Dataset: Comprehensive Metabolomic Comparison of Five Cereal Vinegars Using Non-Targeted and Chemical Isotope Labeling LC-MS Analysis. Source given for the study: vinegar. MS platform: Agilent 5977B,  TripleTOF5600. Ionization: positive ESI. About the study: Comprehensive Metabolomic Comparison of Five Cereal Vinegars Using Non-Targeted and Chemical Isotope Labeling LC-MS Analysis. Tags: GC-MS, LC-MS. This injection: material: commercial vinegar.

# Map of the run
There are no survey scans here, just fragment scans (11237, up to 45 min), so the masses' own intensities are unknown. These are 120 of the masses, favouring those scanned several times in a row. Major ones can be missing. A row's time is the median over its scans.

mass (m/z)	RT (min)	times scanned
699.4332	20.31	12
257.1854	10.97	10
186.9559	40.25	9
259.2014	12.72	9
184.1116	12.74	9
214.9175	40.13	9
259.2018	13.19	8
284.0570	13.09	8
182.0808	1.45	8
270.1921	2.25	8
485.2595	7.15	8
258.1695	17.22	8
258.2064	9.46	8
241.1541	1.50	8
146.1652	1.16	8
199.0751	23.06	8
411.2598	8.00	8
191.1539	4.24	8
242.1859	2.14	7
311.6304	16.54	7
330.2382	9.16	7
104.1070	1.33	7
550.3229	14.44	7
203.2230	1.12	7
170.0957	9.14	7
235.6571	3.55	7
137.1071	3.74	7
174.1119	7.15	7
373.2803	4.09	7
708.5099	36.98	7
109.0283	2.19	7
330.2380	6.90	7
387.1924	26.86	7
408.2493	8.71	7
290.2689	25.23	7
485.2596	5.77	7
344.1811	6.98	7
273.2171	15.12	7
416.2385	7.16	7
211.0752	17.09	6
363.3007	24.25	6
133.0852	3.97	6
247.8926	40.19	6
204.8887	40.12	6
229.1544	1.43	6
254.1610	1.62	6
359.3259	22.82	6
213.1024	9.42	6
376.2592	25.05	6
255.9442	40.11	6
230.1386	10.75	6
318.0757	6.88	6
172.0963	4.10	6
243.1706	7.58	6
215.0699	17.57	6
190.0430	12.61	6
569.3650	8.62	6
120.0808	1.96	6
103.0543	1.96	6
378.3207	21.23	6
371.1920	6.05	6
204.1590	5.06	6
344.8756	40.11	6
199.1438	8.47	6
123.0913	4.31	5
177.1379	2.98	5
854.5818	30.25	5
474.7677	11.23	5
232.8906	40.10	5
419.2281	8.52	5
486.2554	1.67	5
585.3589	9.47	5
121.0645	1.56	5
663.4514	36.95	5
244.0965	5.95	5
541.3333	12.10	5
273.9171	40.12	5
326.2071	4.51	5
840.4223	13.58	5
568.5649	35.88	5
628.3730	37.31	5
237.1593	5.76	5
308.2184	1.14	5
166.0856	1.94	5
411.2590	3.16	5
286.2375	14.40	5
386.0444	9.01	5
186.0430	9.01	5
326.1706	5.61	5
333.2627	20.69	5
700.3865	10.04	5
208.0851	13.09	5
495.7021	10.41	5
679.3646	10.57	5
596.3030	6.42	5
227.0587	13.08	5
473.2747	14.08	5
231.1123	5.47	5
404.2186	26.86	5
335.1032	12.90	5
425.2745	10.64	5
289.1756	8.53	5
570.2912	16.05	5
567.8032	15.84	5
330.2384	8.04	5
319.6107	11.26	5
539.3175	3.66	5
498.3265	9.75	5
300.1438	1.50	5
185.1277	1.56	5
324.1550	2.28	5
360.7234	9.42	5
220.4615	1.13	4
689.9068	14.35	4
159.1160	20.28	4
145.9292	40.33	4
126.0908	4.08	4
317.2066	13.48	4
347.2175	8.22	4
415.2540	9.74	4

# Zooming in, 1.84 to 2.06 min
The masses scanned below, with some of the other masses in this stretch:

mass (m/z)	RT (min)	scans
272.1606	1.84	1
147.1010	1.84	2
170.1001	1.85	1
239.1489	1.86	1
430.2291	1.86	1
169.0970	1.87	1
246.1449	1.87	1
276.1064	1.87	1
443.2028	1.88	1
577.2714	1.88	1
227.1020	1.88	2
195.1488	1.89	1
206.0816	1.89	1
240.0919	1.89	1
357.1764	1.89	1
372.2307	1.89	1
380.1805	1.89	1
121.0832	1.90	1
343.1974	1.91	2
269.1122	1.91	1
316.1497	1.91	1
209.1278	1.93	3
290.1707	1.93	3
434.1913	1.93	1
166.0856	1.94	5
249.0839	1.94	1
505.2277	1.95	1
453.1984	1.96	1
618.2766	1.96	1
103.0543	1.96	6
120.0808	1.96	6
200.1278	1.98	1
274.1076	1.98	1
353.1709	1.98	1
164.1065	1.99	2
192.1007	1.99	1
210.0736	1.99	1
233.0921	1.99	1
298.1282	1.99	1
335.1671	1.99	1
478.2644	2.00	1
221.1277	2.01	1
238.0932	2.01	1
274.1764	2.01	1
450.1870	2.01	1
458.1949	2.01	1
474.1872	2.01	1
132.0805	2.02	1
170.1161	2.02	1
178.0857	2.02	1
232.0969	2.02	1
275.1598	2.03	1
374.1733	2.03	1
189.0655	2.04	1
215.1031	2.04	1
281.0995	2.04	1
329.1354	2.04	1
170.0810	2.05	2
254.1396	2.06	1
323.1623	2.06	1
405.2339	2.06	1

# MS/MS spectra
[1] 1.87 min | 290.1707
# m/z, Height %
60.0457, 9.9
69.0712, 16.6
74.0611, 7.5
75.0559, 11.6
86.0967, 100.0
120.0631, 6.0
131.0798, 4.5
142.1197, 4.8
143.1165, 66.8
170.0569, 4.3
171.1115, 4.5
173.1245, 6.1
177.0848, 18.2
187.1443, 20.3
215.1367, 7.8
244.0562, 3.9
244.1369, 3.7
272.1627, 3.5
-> Small ions: 86.0967 C5H12N+, 75.0559 C2H7N2O+, 74.0611 C3H8NO+.

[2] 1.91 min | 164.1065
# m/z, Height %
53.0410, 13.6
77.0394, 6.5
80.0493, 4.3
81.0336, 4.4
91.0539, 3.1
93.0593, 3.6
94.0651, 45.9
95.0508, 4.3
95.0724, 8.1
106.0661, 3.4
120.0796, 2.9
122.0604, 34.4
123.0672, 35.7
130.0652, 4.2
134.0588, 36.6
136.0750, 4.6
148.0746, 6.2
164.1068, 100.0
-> Composition C10H14NO+; not identified further.
Peak formulas, by exact mass:
77.0394: C6H5+ (loss of C4H9NO)
80.0493: C5H6N+ (loss of C5H8O)
81.0336: C5H5O+ (loss of C5H9N)
91.0539: C7H7+ (loss of C3H7NO)
94.0651: C6H8N+ (loss of C4H6O)
106.0661: C7H8N+ (loss of C3H6O)
122.0604: C7H8NO+ (loss of C3H6)
123.0672: C7H9NO+•
130.0652: C9H8N+
136.0750: C8H10NO+ (loss of C2H4)
164.1068: precursor

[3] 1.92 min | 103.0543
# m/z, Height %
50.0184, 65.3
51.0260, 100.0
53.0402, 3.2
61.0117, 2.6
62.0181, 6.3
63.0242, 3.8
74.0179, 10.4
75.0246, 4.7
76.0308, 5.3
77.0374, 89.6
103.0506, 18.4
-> Composition C8H7+; not identified further. May be an in-source fragment. Much of the strong signal is not assigned to this ion.

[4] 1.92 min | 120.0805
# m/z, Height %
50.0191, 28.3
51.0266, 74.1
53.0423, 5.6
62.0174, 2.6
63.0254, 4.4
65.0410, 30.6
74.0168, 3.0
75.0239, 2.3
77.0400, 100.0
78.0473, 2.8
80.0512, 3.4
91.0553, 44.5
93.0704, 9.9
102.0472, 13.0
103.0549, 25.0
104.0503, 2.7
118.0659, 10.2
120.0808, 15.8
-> Composition C8H10N+; not identified further. May be an in-source fragment.

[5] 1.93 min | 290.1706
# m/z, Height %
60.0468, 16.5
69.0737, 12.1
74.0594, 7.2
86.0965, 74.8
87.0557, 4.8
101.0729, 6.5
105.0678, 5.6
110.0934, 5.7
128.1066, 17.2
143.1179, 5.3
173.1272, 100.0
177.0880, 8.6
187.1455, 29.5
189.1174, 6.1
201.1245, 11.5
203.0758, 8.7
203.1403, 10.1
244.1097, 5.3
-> Small ions: 86.0965 C5H12N+, 74.0594 C3H8NO+.

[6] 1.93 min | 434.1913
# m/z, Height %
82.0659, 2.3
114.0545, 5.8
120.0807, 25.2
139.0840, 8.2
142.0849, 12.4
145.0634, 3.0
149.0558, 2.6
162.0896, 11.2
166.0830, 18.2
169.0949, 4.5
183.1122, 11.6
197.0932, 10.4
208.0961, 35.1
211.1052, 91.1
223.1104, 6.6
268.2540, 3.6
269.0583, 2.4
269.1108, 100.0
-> Tentative composition C21H28N3O7+.
Peak formulas, by exact mass:
114.0545: C5H8NO2+
120.0807: C8H10N+
166.0830: C4H12N3O4+
183.1122: C9H15N2O2+
197.0932: C9H13N2O3+
208.0961: C11H14NO3+

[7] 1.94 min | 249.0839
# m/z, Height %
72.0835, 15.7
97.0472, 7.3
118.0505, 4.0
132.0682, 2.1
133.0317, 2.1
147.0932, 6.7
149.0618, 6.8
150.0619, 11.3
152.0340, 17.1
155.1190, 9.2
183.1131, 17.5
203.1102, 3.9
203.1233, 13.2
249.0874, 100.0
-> Small ions: 118.0505 C4H8NO3+.

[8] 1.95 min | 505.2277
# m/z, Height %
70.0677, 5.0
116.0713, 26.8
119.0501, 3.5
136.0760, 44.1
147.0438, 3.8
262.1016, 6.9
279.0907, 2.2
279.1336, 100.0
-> Likely formula C24H32N4O8 ([M+H]+, ion C24H33N4O8+).
Peak formulas, by exact mass:
116.0713: C5H10NO2+
136.0760: C8H10NO+
279.1336: C14H19N2O4+

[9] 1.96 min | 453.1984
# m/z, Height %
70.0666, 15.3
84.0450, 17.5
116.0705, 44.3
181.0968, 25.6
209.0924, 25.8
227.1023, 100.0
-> Composition C20H29N4O8+; not identified further.
Peak formulas, by exact mass:
84.0450: C4H6NO+
116.0705: C5H10NO2+
181.0968: C9H13N2O2+
209.0924: C10H13N2O3+
227.1023: C10H15N2O4+

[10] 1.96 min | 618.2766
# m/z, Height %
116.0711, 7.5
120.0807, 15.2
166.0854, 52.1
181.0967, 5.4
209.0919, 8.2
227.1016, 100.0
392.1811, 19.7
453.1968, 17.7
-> Likely formula C29H39N5O10 ([M+H]+, ion C29H40N5O10+). Class: Polypeptides.
Peak formulas, by exact mass:
116.0711: C5H10NO2+
120.0807: C8H10N+
181.0967: C9H13N2O2+
209.0919: C10H13N2O3+
392.1811: C19H26N3O6+
453.1968: C20H29N4O8+ (loss of C9H11NO2)
Candidates for C29H39N5O10 [M+H]+, with the chance of each:
NC(CCC(=O)O)C(=O)N1CCCC1C(=O)N1CCCC1C(=O)NC(CCC(=O)O)C(=O)NC(Cc1ccccc1)C(=O)O (in silico) (0.17)
none of these (0.83)

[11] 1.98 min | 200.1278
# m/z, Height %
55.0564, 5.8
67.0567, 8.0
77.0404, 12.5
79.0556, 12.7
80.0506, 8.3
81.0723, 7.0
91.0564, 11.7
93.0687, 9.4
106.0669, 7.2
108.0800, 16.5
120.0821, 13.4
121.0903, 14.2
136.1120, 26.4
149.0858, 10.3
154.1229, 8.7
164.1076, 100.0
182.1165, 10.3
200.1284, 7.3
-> Tentative composition C10H18NO3+. The call may need more than this one scan.
Peak formulas, by exact mass:
80.0506: C5H6N+ (loss of C5H12O3)
108.0800: C7H10N+ (loss of C3H8O3)
136.1120: C9H14N+ (loss of CH2O2 + H2O)
154.1229: C9H16NO+ (loss of CH2O2)
164.1076: C10H14NO+ (loss of 2 H2O)
200.1284: precursor

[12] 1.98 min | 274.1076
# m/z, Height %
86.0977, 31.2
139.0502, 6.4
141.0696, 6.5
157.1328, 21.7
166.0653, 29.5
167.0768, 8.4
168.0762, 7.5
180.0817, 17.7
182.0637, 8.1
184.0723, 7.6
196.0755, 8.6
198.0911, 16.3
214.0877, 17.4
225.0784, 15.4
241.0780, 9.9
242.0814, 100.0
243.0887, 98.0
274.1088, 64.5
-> Composition C15H16NO4+; not identified further.
Peak formulas, by exact mass:
141.0696: C11H9+ (loss of C4H7NO4)
166.0653: C12H8N+ (loss of C3H8O4)
180.0817: C13H10N+ (loss of C2H6O4)
196.0755: C13H10NO+ (loss of C2H6O3)
198.0911: C13H12NO+ (loss of C2H4O3)
214.0877: C13H12NO2+ (loss of C2H4O2)
225.0784: C14H11NO2+•
242.0814: C14H12NO3+ (loss of CH4O)
243.0887: C14H13NO3+•
274.1088: precursor

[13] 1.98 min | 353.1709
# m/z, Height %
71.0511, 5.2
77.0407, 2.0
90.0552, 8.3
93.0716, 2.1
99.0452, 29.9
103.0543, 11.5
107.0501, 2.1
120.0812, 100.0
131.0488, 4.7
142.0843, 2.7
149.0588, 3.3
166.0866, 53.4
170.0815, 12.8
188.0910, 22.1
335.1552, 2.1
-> Likely formula C17H24N2O6 ([M+H]+, ion C17H25N2O6+).
Peak formulas, by exact mass:
90.0552: C3H8NO2+
99.0452: C5H7O2+
103.0543: C8H7+
120.0812: C8H10N+
131.0488: C9H7O+
166.0866: C9H12NO2+ (loss of C8H13NO4)
170.0815: C8H12NO3+ (loss of C9H13NO3)
188.0910: C8H14NO4+ (loss of C9H11NO2)

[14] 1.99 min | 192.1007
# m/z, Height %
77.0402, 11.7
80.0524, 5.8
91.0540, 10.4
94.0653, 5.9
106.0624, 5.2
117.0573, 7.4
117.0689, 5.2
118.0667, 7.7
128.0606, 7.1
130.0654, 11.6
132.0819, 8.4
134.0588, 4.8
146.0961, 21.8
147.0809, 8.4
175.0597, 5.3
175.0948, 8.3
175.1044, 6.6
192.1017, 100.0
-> Composition C11H14NO2+; not identified further.

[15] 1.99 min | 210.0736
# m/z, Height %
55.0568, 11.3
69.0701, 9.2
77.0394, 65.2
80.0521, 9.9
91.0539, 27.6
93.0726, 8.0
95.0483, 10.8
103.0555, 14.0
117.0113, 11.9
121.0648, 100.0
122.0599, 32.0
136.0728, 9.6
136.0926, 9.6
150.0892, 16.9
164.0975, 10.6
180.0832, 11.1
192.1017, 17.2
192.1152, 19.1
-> Likely formula C8H13NO4 ([M+Na]+, ion C8H13NNaO4+). This ion alone may not settle the call.
Peak formulas, by exact mass:
69.0701: C5H9+ (loss of C3H4NNaO4)
77.0394: C6H5+
91.0539: C7H7+
95.0483: C6H7O+ (loss of C2H6NNaO3)
103.0555: C8H7+
121.0648: C8H9O+
122.0599: C7H8NO+
136.0728: C6H11NNaO+ (loss of C2H2O3)

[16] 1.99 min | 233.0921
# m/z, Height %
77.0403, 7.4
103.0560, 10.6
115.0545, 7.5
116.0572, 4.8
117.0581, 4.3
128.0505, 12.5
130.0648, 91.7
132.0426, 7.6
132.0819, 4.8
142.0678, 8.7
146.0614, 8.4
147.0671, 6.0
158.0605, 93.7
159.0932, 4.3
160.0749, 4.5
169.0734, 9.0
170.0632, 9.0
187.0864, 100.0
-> Likely formula C12H12N2O3 ([M+H]+, ion C12H13N2O3+).
Peak formulas, by exact mass:
115.0545: C9H7+ (loss of C3H6N2O3)
128.0505: C9H6N+ (loss of C3H7NO3)
130.0648: C9H8N+ (loss of C3H5NO3)
132.0819: C9H10N+ (loss of C3H3NO3)
146.0614: C9H8NO+ (loss of C3H5NO2)
158.0605: C10H8NO+ (loss of C2H5NO2)
160.0749: C10H10NO+ (loss of C2H3NO2)
187.0864: C11H11N2O+ (loss of CH2O2)
Candidates for C12H12N2O3 [M+H]+, with the chance of each:
2-oxospiro[1H-indole-3,4'-pyrrolidine]-2'-carboxylic acid, O=C(O)C1CC2(CN1)C(=O)Nc1ccccc12 (0.46)
O=C(O)C1CCC2Nc3ccccc3C(=O)N21 (0.23)
none of these (0.31)

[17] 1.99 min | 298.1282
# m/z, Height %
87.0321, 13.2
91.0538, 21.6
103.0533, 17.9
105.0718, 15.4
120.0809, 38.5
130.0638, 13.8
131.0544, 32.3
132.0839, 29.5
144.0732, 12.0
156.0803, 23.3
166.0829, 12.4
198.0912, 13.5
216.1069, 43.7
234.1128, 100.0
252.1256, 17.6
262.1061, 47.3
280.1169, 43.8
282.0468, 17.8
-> Likely formula C14H19NO6 ([M+H]+, ion C14H20NO6+).
Peak formulas, by exact mass:
91.0538: C7H7+
103.0533: C8H7+ (loss of C6H13NO6)
120.0809: C8H10N+ (loss of C6H10O6)
156.0803: C11H10N+
198.0912: C13H12NO+
234.1128: C13H16NO3+ (loss of CH2O2 + H2O)
262.1061: C14H16NO4+ (loss of 2 H2O)
280.1169: C14H18NO5+ (loss of H2O)
Candidates for C14H19NO6 [M+H]+, with the chance of each:
O=C(O)C(Cc1ccccc1)NCC1(O)OCC(O)C1O (0.24)
O=C(O)C(Cc1ccccc1)NCC(=O)C(O)C(O)CO (0.19)
none of these (0.57)

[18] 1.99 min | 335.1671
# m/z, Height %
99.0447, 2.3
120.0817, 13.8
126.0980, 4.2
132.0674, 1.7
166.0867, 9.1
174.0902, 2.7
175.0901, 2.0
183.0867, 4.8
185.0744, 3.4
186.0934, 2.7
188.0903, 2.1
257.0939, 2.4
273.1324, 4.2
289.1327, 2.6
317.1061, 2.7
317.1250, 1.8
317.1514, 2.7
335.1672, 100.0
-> Small ions: 120.0817 C8H10N+, 99.0447 C5H7O2+.

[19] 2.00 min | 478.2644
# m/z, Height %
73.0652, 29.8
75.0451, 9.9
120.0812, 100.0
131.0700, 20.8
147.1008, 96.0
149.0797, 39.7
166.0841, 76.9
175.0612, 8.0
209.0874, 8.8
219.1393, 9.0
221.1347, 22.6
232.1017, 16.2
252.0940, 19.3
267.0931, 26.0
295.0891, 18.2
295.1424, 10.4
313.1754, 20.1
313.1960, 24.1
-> Small ions: 120.0812 C8H10N+, 75.0451 C3H7O2+.

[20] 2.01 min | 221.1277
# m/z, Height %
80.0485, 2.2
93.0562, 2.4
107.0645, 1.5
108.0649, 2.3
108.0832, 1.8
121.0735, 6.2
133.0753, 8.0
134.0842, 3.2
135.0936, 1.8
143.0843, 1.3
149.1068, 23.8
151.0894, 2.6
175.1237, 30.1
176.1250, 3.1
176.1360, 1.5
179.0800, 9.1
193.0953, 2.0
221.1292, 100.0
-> Composition C12H17N2O2+; not identified further. This scan alone may not settle the call.
Peak formulas, by exact mass:
133.0753: C8H9N2+ (loss of C4H8O2)
134.0842: C8H10N2+•
149.1068: C9H13N2+ (loss of C3H4O2)
175.1237: C11H15N2+ (loss of CH2O2)
221.1292: precursor
Candidates for C12H16N2O2 [M+H]+, with the chance of each:
4-(5,6,7,8-tetrahydro-1,8-naphthyridin-2-yl)butanoic acid, O=C(O)CCCc1ccc2c(n1)NCCC2 (0.11)
none of these (0.89)

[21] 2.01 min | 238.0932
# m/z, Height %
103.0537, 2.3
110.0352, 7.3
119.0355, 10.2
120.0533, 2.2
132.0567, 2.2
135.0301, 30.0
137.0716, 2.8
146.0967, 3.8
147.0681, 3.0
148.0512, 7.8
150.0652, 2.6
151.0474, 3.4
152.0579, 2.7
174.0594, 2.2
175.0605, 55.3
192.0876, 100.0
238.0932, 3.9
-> Likely formula C9H11N5O3 ([M+H]+, ion C9H12N5O3+).
Peak formulas, by exact mass:
110.0352: C4H4N3O+ (loss of C5H8N2O2)
119.0355: C5H3N4+ (loss of C4H9NO3)
135.0301: C5H3N4O+ (loss of C4H9NO2)
148.0512: C7H6N3O+ (loss of C2H6N2O2)
175.0605: C8H7N4O+ (loss of CH5NO2)
192.0876: C8H10N5O+ (loss of CH2O2)
238.0932: precursor
Candidates for C9H11N5O3 [M+H]+, with the chance of each:
2-[(6-oxo-1,7-dihydropurin-2-yl)amino]butanoic acid, CCC(Nc1nc2nc[nH]c2c(=O)[nH]1)C(=O)O (0.45)
Sepiapterin, CC(O)C(=O)C1=Nc2c([nH]c(N)nc2=O)NC1 (0.10)
CC1(O)Nc2nc3nc[nH]c3c(=O)n2C1(C)O (0.06)
none of these (0.39)

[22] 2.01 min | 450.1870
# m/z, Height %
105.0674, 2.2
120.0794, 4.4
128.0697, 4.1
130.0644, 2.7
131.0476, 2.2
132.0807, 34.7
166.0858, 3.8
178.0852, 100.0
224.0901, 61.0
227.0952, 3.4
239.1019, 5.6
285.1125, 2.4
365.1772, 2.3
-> Tentative formulas, best first: C17H34NNaO9P+ 0.22. Small ions: 132.0807 C9H10N+.

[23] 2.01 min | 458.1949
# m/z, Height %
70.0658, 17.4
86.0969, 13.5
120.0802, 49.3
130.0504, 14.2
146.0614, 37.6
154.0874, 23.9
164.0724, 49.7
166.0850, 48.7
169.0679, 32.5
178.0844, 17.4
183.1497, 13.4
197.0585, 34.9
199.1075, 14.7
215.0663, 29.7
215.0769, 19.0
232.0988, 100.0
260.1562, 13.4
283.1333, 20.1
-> Small ions: 154.0874 C8H12NO2+, 130.0504 C5H8NO3+, 86.0969 C5H12N+, 70.0658 C4H8N+.

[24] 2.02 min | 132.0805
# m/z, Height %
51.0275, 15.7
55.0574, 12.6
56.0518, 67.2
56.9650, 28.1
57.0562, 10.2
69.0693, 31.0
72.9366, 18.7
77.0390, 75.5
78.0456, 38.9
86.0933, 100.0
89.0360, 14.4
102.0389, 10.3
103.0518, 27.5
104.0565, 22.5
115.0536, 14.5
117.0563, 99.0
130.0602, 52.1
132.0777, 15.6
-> Tentative composition C9H10N+. Much of the strong signal is not assigned to this ion.

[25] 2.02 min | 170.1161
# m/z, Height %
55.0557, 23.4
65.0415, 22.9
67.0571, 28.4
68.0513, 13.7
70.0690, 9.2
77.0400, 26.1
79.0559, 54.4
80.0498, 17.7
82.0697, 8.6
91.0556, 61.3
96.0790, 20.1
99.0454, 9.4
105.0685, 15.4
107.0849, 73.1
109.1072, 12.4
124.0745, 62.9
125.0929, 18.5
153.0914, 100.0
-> Tentative composition C9H16NO2+. The call may need more than this one scan.

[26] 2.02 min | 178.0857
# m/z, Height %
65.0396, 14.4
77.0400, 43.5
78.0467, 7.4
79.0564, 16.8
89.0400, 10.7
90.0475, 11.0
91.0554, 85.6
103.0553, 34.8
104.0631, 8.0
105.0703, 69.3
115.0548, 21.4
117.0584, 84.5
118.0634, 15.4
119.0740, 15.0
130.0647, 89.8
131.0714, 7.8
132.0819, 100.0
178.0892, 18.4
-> Composition C10H12NO2+; not identified further. May be an in-source fragment.
Peak formulas, by exact mass:
65.0396: C5H5+ (loss of C5H7NO2)
90.0475: C7H6+•
91.0554: C7H7+ (loss of C3H5NO2)
103.0553: C8H7+ (loss of C2H5NO2)
105.0703: C8H9+ (loss of C2H3NO2)
115.0548: C9H7+ (loss of CH5NO2)
117.0584: C8H7N+•
119.0740: C8H9N+•
130.0647: C9H8N+ (loss of CH4O2)
132.0819: C9H10N+ (loss of CH2O2)

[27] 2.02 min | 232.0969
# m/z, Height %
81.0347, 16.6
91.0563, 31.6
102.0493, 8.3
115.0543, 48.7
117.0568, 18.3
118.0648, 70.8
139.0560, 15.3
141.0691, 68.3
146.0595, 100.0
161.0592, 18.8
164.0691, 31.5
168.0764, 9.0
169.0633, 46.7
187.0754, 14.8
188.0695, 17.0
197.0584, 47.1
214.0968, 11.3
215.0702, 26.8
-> Tentatively 1-(furan-2-yl)-1,2,3,4-tetrahydroisoquinoline-6,7-diol, Oc1cc2c(cc1O)C(c1ccco1)NCC2 or a related isomer (C13H13NO3, [M+H]+).
Peak formulas, by exact mass:
81.0347: C5H5O+ (loss of C8H9NO2)
115.0543: C9H7+ (loss of C4H7NO3)
117.0568: C8H7N+•
118.0648: C8H8N+ (loss of C5H6O3)
141.0691: C11H9+ (loss of C2H5NO3)
146.0595: C9H8NO+ (loss of C4H6O2)
161.0592: C10H9O2+ (loss of C3H5NO)
187.0754: C12H11O2+ (loss of CH3NO)
215.0702: C13H11O3+ (loss of NH3)
Candidates for C13H13NO3 [M+H]+, with the chance of each:
1-(furan-2-yl)-1,2,3,4-tetrahydroisoquinoline-6,7-diol, Oc1cc2c(cc1O)C(c1ccco1)NCC2 (0.28)
none of these (0.72)

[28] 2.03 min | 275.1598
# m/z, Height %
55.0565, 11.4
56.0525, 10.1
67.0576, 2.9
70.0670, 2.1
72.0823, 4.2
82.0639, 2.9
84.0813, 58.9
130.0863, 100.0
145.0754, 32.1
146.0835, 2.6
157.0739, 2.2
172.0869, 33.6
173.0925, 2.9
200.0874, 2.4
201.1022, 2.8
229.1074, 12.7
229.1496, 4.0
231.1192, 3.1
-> Likely formula C12H22N2O5 ([M+H]+, ion C12H23N2O5+). Class: Carboxylic acids and derivatives.
Peak formulas, by exact mass:
84.0813: C5H10N+ (loss of C7H13NO5)
130.0863: C6H12NO2+ (loss of C6H11NO3)
145.0754: C9H9N2+
229.1074: C11H17O5+ (loss of CH6N2)

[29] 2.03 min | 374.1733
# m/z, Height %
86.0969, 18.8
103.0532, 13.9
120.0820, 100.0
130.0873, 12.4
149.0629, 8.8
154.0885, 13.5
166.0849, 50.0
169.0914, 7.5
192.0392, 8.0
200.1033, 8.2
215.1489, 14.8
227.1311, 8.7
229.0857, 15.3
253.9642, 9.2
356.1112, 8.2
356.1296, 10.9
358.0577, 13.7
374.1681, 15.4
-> Tentative composition C24H24NO3+.
Peak formulas, by exact mass:
86.0969: C5H12N+
120.0820: C8H10N+
130.0873: C6H12NO2+
229.0857: C14H13O3+ (loss of C10H11N)
Candidates for C24H23NO3 [M+H]+, with the chance of each:
2-(3,3-diphenylpropanoylamino)-3-phenylpropanoic acid, O=C(CC(c1ccccc1)c1ccccc1)NC(Cc1ccccc1)C(=O)O (0.34)
none of these (0.66)

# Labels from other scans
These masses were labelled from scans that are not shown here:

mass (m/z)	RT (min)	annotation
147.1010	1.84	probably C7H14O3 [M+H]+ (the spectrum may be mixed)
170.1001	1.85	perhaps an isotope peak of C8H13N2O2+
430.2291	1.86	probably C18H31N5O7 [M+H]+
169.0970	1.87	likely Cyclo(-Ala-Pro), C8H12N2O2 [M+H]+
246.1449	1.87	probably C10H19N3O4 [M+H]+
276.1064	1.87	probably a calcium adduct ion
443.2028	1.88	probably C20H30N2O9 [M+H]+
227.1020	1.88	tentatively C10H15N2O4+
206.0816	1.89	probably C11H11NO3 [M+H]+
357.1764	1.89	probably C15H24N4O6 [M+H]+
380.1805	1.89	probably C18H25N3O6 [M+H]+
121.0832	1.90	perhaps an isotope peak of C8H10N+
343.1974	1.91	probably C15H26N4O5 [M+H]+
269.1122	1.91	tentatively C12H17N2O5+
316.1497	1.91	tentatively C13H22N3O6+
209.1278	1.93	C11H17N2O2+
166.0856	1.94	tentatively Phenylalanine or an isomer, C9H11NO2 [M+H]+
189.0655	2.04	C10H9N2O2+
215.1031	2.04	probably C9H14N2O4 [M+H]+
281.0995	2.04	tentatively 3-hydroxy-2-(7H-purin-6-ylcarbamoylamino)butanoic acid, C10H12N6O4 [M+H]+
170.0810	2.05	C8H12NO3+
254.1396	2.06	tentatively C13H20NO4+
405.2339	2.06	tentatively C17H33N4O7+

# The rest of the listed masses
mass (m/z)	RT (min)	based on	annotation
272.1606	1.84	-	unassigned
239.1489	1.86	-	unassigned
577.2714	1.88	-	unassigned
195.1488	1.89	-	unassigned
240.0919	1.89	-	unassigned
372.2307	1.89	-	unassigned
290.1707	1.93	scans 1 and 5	unassigned
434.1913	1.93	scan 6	tentatively C21H28N3O7+
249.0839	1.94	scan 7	unassigned
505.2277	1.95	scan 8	probably C24H32N4O8 [M+H]+
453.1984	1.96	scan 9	C20H29N4O8+
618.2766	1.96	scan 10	probably C29H39N5O10 [M+H]+
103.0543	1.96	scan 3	probably C8H7+ (the spectrum may be mixed)
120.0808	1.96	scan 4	probably C8H10N+
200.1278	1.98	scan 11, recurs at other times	tentatively C10H18NO3+ (perhaps background, or a peak's tail)
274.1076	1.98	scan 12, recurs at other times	C15H16NO4+ (perhaps background, or a peak's tail)
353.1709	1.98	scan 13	probably C17H24N2O6 [M+H]+
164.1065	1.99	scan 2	C10H14NO+
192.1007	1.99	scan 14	probably C11H14NO2+
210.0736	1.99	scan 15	probably C8H13NO4 [M+Na]+
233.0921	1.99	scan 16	probably C12H12N2O3 [M+H]+
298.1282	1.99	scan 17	probably C14H19NO6 [M+H]+
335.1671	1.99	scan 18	unassigned
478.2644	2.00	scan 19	unassigned
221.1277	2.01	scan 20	probably C12H17N2O2+
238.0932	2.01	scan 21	probably C9H11N5O3 [M+H]+
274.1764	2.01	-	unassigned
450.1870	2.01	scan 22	unassigned
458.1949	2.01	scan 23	unassigned
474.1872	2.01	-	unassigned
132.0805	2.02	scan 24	tentatively C9H10N+ (the spectrum may be mixed)
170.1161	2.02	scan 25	tentatively C9H16NO2+
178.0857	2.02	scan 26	C10H12NO2+
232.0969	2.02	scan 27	tentatively 1-(furan-2-yl)-1,2,3,4-tetrahydroisoquinoline-6,7-diol or an isomer, C13H13NO3 [M+H]+
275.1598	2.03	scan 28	probably C12H22N2O5 [M+H]+
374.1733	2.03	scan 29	tentatively C24H24NO3+
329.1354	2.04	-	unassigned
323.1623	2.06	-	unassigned